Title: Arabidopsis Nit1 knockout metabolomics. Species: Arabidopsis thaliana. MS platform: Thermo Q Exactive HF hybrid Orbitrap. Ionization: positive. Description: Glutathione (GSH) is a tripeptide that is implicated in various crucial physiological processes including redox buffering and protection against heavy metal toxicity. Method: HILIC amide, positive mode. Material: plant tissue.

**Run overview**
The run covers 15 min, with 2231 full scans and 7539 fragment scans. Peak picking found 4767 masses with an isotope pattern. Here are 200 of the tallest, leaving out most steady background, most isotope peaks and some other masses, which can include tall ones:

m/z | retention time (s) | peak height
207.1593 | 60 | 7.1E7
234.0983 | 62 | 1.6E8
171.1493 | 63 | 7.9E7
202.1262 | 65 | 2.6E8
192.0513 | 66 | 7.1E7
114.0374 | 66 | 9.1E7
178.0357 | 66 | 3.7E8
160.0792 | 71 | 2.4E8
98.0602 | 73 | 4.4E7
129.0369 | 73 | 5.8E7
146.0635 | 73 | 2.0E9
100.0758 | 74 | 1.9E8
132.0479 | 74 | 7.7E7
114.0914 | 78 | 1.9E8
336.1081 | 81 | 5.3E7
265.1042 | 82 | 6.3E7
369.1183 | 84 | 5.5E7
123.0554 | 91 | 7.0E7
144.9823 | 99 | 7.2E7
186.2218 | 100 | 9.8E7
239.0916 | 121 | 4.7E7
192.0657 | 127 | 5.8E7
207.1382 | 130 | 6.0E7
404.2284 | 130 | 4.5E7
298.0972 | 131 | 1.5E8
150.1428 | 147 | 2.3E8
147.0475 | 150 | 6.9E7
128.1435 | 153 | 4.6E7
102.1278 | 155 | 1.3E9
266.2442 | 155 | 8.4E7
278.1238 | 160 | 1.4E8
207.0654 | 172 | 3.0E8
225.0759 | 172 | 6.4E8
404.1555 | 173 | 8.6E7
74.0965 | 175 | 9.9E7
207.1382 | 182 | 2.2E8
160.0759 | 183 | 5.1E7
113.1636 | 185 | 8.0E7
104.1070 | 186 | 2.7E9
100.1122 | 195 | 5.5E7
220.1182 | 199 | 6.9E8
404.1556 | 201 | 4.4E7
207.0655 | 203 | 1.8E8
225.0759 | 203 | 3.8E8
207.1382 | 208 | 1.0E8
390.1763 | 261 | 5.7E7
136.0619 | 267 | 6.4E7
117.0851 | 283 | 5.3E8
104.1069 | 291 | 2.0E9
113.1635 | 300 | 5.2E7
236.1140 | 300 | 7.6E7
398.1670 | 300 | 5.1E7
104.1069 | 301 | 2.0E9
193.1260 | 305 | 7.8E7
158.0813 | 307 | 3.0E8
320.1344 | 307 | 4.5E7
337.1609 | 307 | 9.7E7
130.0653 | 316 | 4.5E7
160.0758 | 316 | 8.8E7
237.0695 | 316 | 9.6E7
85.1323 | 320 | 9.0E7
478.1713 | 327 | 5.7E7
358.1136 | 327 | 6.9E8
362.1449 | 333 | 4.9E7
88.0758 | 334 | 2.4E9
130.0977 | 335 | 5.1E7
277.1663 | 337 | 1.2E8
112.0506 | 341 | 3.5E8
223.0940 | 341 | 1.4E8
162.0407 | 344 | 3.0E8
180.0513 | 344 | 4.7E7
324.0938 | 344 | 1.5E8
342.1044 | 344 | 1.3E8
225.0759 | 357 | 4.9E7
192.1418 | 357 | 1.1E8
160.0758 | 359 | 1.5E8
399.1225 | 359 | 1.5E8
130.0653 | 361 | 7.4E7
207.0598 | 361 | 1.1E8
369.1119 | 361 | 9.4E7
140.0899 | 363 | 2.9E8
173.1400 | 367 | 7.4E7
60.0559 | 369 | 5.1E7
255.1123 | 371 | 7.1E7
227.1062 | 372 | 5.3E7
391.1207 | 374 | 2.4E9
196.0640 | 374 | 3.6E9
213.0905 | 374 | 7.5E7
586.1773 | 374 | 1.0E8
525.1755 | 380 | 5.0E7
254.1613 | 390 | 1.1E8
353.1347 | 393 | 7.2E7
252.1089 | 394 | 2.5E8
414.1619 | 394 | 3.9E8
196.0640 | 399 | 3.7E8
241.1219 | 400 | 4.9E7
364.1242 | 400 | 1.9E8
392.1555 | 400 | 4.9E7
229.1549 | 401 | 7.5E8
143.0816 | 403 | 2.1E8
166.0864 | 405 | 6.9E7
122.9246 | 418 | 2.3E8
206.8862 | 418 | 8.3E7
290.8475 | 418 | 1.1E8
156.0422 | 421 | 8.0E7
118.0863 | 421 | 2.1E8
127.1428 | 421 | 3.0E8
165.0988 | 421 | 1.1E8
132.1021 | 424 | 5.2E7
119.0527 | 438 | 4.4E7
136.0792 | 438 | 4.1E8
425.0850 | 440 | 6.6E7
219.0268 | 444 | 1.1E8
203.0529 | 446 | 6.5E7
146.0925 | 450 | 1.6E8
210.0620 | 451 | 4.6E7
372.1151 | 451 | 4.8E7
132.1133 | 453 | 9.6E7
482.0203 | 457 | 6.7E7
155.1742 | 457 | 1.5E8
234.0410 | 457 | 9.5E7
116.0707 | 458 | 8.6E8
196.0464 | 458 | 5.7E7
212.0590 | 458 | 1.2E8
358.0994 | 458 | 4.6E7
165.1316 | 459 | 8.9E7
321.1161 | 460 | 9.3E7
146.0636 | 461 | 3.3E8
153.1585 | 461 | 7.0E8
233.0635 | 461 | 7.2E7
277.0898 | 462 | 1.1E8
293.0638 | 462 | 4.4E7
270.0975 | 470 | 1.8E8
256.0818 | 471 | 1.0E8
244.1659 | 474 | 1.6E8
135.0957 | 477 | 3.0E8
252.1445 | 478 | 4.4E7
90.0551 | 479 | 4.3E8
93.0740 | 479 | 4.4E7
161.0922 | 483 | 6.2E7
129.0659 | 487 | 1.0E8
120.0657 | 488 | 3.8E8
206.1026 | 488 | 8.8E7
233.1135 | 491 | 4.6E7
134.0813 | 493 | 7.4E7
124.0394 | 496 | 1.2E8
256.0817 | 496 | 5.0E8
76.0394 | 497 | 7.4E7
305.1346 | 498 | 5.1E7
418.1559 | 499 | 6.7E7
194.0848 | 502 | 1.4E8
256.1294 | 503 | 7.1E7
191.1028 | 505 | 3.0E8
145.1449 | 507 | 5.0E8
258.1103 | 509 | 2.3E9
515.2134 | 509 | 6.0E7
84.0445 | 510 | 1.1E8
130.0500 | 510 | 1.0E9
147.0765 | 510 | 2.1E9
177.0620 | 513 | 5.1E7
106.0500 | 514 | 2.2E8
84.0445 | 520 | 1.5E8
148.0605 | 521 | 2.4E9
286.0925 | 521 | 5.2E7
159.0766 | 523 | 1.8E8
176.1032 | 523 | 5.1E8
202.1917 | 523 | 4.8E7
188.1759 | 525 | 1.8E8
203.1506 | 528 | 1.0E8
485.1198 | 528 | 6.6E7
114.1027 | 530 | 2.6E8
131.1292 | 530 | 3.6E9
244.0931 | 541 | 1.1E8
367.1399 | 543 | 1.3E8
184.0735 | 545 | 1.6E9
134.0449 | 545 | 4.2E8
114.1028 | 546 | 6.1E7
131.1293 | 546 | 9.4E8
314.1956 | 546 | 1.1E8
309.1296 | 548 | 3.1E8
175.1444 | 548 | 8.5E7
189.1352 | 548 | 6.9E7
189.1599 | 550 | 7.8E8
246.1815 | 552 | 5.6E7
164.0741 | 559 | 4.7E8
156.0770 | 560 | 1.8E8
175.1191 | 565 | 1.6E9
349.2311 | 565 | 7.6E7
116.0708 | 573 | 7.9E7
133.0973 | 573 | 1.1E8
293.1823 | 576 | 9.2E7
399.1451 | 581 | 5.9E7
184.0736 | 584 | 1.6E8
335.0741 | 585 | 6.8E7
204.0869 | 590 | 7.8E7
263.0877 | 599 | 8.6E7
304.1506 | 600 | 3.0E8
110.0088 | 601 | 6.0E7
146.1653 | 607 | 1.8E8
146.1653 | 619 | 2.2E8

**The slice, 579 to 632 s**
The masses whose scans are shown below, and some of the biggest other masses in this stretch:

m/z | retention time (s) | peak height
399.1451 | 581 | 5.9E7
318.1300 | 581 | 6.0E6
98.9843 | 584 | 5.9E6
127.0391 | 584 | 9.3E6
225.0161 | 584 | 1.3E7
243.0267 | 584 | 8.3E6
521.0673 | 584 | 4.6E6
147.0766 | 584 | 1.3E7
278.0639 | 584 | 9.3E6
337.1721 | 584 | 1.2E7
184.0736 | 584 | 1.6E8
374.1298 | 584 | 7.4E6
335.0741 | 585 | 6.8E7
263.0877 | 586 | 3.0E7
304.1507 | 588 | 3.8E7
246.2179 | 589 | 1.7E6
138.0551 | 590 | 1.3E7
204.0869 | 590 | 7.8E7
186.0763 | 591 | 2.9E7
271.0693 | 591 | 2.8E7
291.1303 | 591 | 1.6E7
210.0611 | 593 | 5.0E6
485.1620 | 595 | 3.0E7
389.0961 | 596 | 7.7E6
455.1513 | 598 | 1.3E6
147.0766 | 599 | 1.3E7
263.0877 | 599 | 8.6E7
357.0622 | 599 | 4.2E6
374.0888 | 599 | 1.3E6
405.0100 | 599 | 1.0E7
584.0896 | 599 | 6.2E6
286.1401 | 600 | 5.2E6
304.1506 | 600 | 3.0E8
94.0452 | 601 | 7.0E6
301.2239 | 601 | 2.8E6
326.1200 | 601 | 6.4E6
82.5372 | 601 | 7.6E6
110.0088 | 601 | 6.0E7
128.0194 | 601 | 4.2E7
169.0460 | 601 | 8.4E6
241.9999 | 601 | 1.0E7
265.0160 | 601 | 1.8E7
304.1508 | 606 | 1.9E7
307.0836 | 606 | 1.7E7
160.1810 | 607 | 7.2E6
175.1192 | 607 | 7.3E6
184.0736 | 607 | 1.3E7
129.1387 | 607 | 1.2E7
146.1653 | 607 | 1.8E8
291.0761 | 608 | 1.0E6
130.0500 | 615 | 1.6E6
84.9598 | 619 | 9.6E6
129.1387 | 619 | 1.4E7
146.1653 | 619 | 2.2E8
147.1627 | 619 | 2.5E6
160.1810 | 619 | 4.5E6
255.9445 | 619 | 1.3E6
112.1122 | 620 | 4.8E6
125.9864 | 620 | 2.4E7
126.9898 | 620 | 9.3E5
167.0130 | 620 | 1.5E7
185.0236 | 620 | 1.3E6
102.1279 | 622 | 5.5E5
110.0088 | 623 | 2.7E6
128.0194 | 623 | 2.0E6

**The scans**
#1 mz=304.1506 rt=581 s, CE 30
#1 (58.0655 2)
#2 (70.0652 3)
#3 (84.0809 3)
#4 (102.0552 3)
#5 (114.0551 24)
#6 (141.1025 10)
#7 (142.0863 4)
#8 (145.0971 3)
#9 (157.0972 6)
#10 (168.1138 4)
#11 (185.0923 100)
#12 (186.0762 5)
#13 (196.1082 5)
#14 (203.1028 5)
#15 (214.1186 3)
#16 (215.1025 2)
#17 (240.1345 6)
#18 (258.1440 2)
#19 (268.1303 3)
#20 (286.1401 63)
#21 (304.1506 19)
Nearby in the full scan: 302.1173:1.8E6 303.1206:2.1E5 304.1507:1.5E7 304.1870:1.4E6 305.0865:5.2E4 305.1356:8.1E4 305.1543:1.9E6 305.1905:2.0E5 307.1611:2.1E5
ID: Fragment formulas: 286.1401 C12H20N3O5+, 185.0923 C8H13N2O3+, 141.1025 C7H13N2O+, 114.0551 C5H8NO2+. [M+H]+ of C12H21N3O6, probably Nicotianamine, NC(CCNC(CCN1CCC1C(=O)O)C(=O)O)C(=O)O. Likely class: Carboxylic acids and derivatives.
Structure candidates for C12H21N3O6 [M+H]+, most likely first:
Nicotianamine, NC(CCNC(CCN1CCC1C(=O)O)C(=O)O)C(=O)O 0.76
not listed 0.24

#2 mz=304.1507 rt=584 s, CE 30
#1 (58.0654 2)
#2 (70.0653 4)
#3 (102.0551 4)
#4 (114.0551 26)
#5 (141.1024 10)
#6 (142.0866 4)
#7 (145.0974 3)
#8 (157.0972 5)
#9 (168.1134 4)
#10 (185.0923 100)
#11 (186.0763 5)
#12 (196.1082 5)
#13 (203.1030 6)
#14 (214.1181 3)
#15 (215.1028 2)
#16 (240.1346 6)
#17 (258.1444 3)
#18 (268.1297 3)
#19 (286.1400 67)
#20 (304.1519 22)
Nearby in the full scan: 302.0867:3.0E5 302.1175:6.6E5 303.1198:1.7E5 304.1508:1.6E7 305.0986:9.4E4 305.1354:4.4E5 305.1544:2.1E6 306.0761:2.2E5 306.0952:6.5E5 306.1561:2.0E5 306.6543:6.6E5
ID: Fragments: 286.1400 C12H20N3O5+, 185.0923 C8H13N2O3+, 141.1024 C7H13N2O+, 114.0551 C5H8NO2+. [M+H]+ of C12H21N3O6, probably Nicotianamine, NC(CCNC(CCN1CCC1C(=O)O)C(=O)O)C(=O)O. Likely class: Carboxylic acids and derivatives.
Structure candidates for C12H21N3O6 [M+H]+, most likely first:
Nicotianamine, NC(CCNC(CCN1CCC1C(=O)O)C(=O)O)C(=O)O 0.76
not listed 0.24

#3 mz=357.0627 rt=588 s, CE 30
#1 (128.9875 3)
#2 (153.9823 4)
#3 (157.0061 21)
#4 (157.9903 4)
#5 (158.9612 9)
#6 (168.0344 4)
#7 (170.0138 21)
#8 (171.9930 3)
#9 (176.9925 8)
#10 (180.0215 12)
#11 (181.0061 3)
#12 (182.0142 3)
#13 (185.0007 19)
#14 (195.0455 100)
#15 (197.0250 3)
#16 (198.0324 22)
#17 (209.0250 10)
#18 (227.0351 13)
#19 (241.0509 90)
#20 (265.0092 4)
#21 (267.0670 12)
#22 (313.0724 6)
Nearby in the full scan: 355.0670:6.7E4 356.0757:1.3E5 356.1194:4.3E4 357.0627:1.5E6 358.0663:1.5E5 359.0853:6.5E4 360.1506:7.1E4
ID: Probably not a sample metabolite as such: iron adduct ion, FeC12H19N3O6+.

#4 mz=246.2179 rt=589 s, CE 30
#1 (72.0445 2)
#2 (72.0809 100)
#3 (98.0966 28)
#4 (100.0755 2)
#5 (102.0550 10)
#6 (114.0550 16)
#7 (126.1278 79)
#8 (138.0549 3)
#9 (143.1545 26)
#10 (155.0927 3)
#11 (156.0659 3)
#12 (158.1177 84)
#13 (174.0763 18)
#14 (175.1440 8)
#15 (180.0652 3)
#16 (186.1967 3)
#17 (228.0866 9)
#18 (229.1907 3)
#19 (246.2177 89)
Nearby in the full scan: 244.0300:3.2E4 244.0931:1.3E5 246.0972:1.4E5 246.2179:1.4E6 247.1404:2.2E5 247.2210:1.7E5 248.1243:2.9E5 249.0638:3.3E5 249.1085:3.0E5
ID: Assigned product ions: 158.1177 C8H16NO2+, 126.1278 C8H16N+, 72.0809 C4H10N+. C12H28N3O2+; most likely C12H27N3O2 as [M+H]+. No structure assigned.

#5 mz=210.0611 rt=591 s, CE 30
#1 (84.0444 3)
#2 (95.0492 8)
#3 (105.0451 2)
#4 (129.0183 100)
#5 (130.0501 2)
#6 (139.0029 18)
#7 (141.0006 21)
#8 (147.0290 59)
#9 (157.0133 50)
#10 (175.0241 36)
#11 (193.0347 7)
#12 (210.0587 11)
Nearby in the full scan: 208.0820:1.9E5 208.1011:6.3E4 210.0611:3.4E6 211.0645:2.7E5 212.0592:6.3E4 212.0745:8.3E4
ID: Assigned product ions: 147.0290 C5H7O5+, 129.0183 C5H5O4+. [M+NH4]+ of Citric acid (C6H8O7); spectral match. O=C(O)C(O)(CC(=O)O)CC(=O)O. (Carboxylic acids and derivatives)

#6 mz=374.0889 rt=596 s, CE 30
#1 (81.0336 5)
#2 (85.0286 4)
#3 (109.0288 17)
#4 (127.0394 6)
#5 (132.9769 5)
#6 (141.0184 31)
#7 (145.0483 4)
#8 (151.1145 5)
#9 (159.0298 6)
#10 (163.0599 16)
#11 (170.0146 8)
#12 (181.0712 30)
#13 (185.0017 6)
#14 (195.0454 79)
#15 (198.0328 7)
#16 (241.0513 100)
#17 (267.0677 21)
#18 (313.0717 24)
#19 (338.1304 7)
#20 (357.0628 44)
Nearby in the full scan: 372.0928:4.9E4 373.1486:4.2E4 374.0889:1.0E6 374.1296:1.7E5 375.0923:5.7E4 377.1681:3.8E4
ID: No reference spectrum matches. No formula scored well. Neutral losses: NH3 to 357.0628. Fragments with one fitting formula: 141.0184 C6H5O4+, 127.0394 C6H7O3+, 109.0288 C6H5O2+.

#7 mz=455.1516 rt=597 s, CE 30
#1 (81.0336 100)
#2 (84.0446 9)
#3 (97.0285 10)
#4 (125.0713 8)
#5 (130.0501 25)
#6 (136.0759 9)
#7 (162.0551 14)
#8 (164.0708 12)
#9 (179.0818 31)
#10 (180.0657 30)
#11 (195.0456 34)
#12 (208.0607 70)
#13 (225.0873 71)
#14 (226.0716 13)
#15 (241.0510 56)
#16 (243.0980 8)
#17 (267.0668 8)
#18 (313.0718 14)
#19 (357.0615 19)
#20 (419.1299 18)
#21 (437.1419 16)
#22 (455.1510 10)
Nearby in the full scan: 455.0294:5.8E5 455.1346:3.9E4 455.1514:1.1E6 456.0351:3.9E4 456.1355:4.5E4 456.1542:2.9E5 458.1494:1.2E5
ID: Ion formula probably C16H27N2O13+. This ion alone may not settle the call.

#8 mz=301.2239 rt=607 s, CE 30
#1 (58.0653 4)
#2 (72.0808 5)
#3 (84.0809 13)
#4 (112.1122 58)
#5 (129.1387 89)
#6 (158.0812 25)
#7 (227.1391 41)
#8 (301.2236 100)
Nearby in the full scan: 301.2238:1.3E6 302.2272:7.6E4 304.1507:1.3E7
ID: Fragments: 129.1387 C7H17N2+, 112.1122 C7H14N+. C14H29N4O3+; most likely C14H28N4O3 as [M+H]+. No structure assigned.
Structure candidates for C14H28N4O3 [M+H]+, most likely first:
NCCCNCCCCNCCCNC(=O)C=CC(=O)O (in silico) 0.15
not listed 0.85

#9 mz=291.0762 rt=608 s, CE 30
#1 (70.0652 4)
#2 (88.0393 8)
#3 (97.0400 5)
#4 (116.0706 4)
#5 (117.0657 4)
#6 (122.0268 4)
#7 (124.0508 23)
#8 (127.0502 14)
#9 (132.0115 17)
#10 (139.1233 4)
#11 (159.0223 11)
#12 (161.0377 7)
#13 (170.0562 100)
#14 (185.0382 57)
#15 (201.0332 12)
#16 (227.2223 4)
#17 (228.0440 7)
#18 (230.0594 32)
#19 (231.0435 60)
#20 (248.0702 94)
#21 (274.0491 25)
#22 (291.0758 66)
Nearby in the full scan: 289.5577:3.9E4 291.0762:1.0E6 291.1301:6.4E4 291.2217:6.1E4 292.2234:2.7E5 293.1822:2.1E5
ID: C9H15N4O5S+; most likely C9H14N4O5S as [M+H]+. No structure assigned. Likely class: Carboxylic acids and derivatives.

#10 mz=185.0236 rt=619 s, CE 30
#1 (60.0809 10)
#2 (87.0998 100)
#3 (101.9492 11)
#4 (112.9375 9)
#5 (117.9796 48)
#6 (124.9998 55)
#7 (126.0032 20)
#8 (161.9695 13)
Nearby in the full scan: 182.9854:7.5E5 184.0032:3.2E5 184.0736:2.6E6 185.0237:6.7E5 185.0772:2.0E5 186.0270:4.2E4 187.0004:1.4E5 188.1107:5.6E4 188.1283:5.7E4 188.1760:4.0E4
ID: Reads as inorganic or metal-containing ion. A better scan would help confirm this.

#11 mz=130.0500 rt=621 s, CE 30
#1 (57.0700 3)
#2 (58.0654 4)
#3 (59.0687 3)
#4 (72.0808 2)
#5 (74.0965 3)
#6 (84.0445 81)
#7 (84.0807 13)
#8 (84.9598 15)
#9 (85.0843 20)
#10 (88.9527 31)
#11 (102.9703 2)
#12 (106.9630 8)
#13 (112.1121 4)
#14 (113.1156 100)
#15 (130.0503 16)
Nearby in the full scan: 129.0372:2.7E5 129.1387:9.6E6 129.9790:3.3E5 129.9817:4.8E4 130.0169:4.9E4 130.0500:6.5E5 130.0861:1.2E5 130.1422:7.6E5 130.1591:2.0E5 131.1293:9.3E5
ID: Peaks explained: 84.0445 C4H6NO+, 58.0654 C3H8N+. Ion formula C5H8NO3+; adduct and structure open. Possibly formed in the source. The spectrum may be mixed.

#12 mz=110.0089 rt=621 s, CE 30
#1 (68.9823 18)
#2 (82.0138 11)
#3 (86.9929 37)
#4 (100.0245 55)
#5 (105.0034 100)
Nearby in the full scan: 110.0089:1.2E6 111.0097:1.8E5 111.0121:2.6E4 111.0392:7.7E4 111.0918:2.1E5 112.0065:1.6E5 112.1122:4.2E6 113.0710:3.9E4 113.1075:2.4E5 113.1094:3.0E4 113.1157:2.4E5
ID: Probably not a sample metabolite as such: magnesium adduct ion, MgC3H4NO2+.

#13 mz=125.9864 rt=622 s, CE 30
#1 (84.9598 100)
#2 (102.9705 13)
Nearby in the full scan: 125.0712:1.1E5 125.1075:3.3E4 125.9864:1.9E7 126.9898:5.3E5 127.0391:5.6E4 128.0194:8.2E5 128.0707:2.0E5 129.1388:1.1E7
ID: Probably not a sample metabolite as such: calcium adduct ion, CaC3H4NO2+.

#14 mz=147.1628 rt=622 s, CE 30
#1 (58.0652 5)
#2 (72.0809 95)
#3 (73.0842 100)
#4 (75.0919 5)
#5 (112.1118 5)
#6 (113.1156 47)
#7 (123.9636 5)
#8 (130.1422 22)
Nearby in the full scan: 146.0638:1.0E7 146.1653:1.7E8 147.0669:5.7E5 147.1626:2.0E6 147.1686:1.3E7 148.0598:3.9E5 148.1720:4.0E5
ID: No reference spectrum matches. No formula scored well. The spectrum may be mixed.

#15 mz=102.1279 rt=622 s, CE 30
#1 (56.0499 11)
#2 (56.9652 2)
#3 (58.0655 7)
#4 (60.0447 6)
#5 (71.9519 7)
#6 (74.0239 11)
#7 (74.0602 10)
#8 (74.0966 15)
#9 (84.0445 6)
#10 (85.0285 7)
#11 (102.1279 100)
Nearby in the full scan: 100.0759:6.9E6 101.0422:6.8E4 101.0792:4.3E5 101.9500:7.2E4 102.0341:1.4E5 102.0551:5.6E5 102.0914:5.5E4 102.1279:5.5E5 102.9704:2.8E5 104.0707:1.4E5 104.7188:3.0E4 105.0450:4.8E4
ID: Fragments: 74.0966 C4H12N+, 58.0655 C3H8N+. C6H16N+; most likely C6H15N as [M+H]+. No structure assigned. The spectrum may be mixed.

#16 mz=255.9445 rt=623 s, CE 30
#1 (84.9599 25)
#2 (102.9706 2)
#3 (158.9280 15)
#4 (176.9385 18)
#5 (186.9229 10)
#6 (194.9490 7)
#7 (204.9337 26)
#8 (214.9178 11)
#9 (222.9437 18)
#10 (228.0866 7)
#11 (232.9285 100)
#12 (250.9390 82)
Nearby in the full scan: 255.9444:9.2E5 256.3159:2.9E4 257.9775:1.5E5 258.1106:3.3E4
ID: Reads as inorganic or metal-containing ion.

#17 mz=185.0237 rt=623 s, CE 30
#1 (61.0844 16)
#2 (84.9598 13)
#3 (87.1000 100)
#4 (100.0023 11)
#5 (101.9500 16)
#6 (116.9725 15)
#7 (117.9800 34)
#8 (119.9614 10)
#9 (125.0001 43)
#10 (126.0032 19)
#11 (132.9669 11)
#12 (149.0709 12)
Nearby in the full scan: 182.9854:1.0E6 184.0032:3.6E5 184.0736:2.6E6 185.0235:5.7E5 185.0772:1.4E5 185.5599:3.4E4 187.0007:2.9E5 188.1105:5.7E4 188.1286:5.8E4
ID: Reads as inorganic or metal-containing ion. A better scan would help confirm this.

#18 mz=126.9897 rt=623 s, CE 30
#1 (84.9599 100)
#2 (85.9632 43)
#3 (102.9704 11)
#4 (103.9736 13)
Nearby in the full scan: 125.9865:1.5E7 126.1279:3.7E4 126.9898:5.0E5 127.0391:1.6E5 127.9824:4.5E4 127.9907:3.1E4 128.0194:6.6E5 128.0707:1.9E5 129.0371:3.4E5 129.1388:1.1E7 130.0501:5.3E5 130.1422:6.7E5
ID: Reads as inorganic or metal-containing ion.

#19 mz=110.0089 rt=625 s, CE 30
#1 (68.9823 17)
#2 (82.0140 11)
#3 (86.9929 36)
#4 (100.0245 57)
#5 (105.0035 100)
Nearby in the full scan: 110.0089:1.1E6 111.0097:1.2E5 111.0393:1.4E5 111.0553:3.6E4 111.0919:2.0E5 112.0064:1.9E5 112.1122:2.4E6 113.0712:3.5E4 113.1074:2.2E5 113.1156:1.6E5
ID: Probably not a sample metabolite as such: magnesium adduct ion, MgC3H4NO2+.

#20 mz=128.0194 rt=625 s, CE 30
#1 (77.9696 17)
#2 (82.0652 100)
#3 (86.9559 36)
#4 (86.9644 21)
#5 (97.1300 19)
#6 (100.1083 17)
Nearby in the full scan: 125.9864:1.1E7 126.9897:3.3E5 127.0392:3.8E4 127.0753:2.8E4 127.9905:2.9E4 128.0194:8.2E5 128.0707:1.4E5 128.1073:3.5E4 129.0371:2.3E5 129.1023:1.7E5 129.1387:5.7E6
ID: Reads as inorganic or metal-containing ion. A better scan would help confirm this.

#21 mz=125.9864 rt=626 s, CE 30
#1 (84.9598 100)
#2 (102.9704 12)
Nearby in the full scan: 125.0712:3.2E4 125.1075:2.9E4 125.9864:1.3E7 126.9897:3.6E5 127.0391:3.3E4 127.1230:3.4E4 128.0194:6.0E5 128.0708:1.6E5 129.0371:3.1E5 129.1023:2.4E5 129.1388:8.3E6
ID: Probably not a sample metabolite as such: calcium adduct ion, CaC3H4NO2+.

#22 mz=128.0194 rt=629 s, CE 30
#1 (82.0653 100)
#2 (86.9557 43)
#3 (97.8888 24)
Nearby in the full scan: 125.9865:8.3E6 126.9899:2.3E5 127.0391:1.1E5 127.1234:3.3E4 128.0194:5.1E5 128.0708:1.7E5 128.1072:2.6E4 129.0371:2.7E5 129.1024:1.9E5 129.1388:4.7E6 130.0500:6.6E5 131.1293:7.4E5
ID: Reads as inorganic or metal-containing ion. A better scan would help confirm this.

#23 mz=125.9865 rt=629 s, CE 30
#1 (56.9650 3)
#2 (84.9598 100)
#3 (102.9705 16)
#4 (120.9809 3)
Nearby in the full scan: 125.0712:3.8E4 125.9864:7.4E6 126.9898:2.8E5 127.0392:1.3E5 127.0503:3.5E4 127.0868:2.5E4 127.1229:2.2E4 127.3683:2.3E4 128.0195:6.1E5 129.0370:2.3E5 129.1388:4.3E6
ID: Probably not a sample metabolite as such: calcium adduct ion, CaC3H4NO2+.

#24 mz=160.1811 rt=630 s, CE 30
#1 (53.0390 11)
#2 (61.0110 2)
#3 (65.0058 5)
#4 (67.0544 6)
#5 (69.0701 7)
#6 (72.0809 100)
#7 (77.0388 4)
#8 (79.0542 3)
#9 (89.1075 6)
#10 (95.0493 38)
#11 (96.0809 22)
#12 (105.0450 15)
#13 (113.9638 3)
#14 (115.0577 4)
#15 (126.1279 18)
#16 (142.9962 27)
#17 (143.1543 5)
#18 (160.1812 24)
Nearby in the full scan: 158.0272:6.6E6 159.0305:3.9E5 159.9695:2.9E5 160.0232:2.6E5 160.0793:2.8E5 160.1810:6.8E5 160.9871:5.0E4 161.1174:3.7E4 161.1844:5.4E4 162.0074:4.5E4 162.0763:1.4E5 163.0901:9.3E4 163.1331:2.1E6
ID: Fragments: 72.0809 C4H10N+, 69.0701 C5H9+, 53.0390 C4H5+. Ion formula C8H22N3+; adduct and structure open. The spectrum may be mixed.

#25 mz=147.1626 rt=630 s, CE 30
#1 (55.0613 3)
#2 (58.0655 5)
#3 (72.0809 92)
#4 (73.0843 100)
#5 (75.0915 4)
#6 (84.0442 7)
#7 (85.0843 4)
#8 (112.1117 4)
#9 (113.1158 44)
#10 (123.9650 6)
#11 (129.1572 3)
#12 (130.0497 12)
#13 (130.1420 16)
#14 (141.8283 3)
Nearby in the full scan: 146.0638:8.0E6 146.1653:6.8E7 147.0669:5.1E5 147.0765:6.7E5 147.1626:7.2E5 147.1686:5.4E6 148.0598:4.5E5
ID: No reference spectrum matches. No formula scored well. Fragments with one fitting formula: 58.0655 C3H8N+. The spectrum may be mixed.

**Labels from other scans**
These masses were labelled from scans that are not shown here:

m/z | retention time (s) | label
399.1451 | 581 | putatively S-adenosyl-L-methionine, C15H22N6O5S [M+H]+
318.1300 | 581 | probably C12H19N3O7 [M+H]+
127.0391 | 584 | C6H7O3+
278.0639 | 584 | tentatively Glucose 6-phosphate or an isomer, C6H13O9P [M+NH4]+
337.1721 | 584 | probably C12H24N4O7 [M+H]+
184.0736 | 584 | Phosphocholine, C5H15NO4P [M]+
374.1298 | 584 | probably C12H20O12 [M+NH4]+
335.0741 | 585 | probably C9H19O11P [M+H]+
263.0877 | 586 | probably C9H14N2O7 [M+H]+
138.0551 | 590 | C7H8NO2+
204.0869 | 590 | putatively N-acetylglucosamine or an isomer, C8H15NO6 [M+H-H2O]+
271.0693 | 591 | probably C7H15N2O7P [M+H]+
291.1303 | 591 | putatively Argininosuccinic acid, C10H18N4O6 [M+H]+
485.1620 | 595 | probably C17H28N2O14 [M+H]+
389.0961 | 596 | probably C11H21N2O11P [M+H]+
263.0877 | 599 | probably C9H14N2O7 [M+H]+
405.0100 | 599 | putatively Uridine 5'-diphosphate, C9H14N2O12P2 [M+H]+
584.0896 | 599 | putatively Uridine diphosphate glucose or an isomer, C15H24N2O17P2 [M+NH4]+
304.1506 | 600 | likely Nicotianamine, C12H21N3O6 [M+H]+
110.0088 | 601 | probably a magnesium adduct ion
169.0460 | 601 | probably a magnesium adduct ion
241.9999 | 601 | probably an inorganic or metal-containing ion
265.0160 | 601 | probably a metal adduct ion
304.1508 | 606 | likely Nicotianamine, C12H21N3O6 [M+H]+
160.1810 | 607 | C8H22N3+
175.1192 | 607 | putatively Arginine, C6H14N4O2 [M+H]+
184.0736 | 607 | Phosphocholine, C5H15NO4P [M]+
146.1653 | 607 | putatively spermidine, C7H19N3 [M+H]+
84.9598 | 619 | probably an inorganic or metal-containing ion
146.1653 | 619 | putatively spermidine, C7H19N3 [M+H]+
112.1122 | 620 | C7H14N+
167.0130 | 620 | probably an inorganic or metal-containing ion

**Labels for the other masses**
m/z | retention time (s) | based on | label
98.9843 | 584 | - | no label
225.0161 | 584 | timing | probably [M+H-2H2O]+ of the molecule that gives 278.0639 (tentatively Glucose 6-phosphate or an isomer)
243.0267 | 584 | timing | probably [M+H-H2O]+ of the molecule that gives 278.0639 (tentatively Glucose 6-phosphate or an isomer)
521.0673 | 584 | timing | probably [2M+H]+ of the molecule that gives 278.0639 (tentatively Glucose 6-phosphate or an isomer)
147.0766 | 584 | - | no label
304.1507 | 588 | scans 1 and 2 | likely Nicotianamine, C12H21N3O6 [M+H]+
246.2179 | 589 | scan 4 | probably C12H27N3O2 [M+H]+
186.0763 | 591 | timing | probably [M+H-2H2O]+ of the molecule that gives 204.0869 (putatively N-acetylglucosamine or an isomer)
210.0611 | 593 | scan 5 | putatively Citric acid, C6H8O7 [M+NH4]+
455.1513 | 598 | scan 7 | tentatively C16H27N2O13+
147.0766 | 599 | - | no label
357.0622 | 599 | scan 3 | probably an iron adduct ion
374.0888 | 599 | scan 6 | no label
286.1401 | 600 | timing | probably [M+H-H2O]+ of the molecule that gives 304.1506 (likely Nicotianamine)
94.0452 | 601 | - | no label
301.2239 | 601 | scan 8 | probably C14H28N4O3 [M+H]+
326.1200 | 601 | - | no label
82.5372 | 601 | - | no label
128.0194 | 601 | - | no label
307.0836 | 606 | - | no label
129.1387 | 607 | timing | probably [M+H-NH3]+ of the molecule that gives 146.1653 (putatively spermidine)
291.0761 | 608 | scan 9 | probably C9H14N4O5S [M+H]+
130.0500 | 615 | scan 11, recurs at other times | probably C5H8NO3+ (the spectrum may be mixed) (perhaps background, or a peak's tail)
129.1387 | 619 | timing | probably [M+H-NH3]+ of the molecule that gives 146.1653 (putatively spermidine)
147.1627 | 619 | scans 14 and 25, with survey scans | probably an isotope peak of 146.1653
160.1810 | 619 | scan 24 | probably C8H22N3+ (the spectrum may be mixed)
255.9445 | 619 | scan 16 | probably an inorganic or metal-containing ion
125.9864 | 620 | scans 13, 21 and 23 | probably a calcium adduct ion
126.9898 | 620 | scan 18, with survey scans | probably an isotope peak of 125.9864
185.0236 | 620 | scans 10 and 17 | probably an inorganic or metal-containing ion
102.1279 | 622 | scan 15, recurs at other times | probably C6H15N [M+H]+ (the spectrum may be mixed) (perhaps background, or a peak's tail)
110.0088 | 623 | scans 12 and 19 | probably a magnesium adduct ion
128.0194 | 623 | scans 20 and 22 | probably an inorganic or metal-containing ion

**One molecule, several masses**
- At 584 s, 4 masses probably come from one molecule, tentatively Glucose 6-phosphate or an isomer (C6H13O9P): 278.0639 [M+NH4]+, 243.0267 [M+H-H2O]+, 225.0161 [M+H-2H2O]+ and 521.0673 [2M+H]+.
- At 590 s, 2 masses probably come from one molecule, putatively N-acetylglucosamine or an isomer (C8H15NO6): 204.0869 [M+H-H2O]+ and 186.0763 [M+H-2H2O]+.
- At 600 s, 2 masses probably come from one molecule, likely Nicotianamine (C12H21N3O6): 304.1506 [M+H]+ and 286.1401 [M+H-H2O]+.
- At 607 s, 2 masses probably come from one molecule, putatively spermidine (C7H19N3): 146.1653 [M+H]+ and 129.1387 [M+H-NH3]+.
- At 619 s, 2 masses probably come from one molecule, putatively spermidine (C7H19N3): 146.1653 [M+H]+ and 129.1387 [M+H-NH3]+.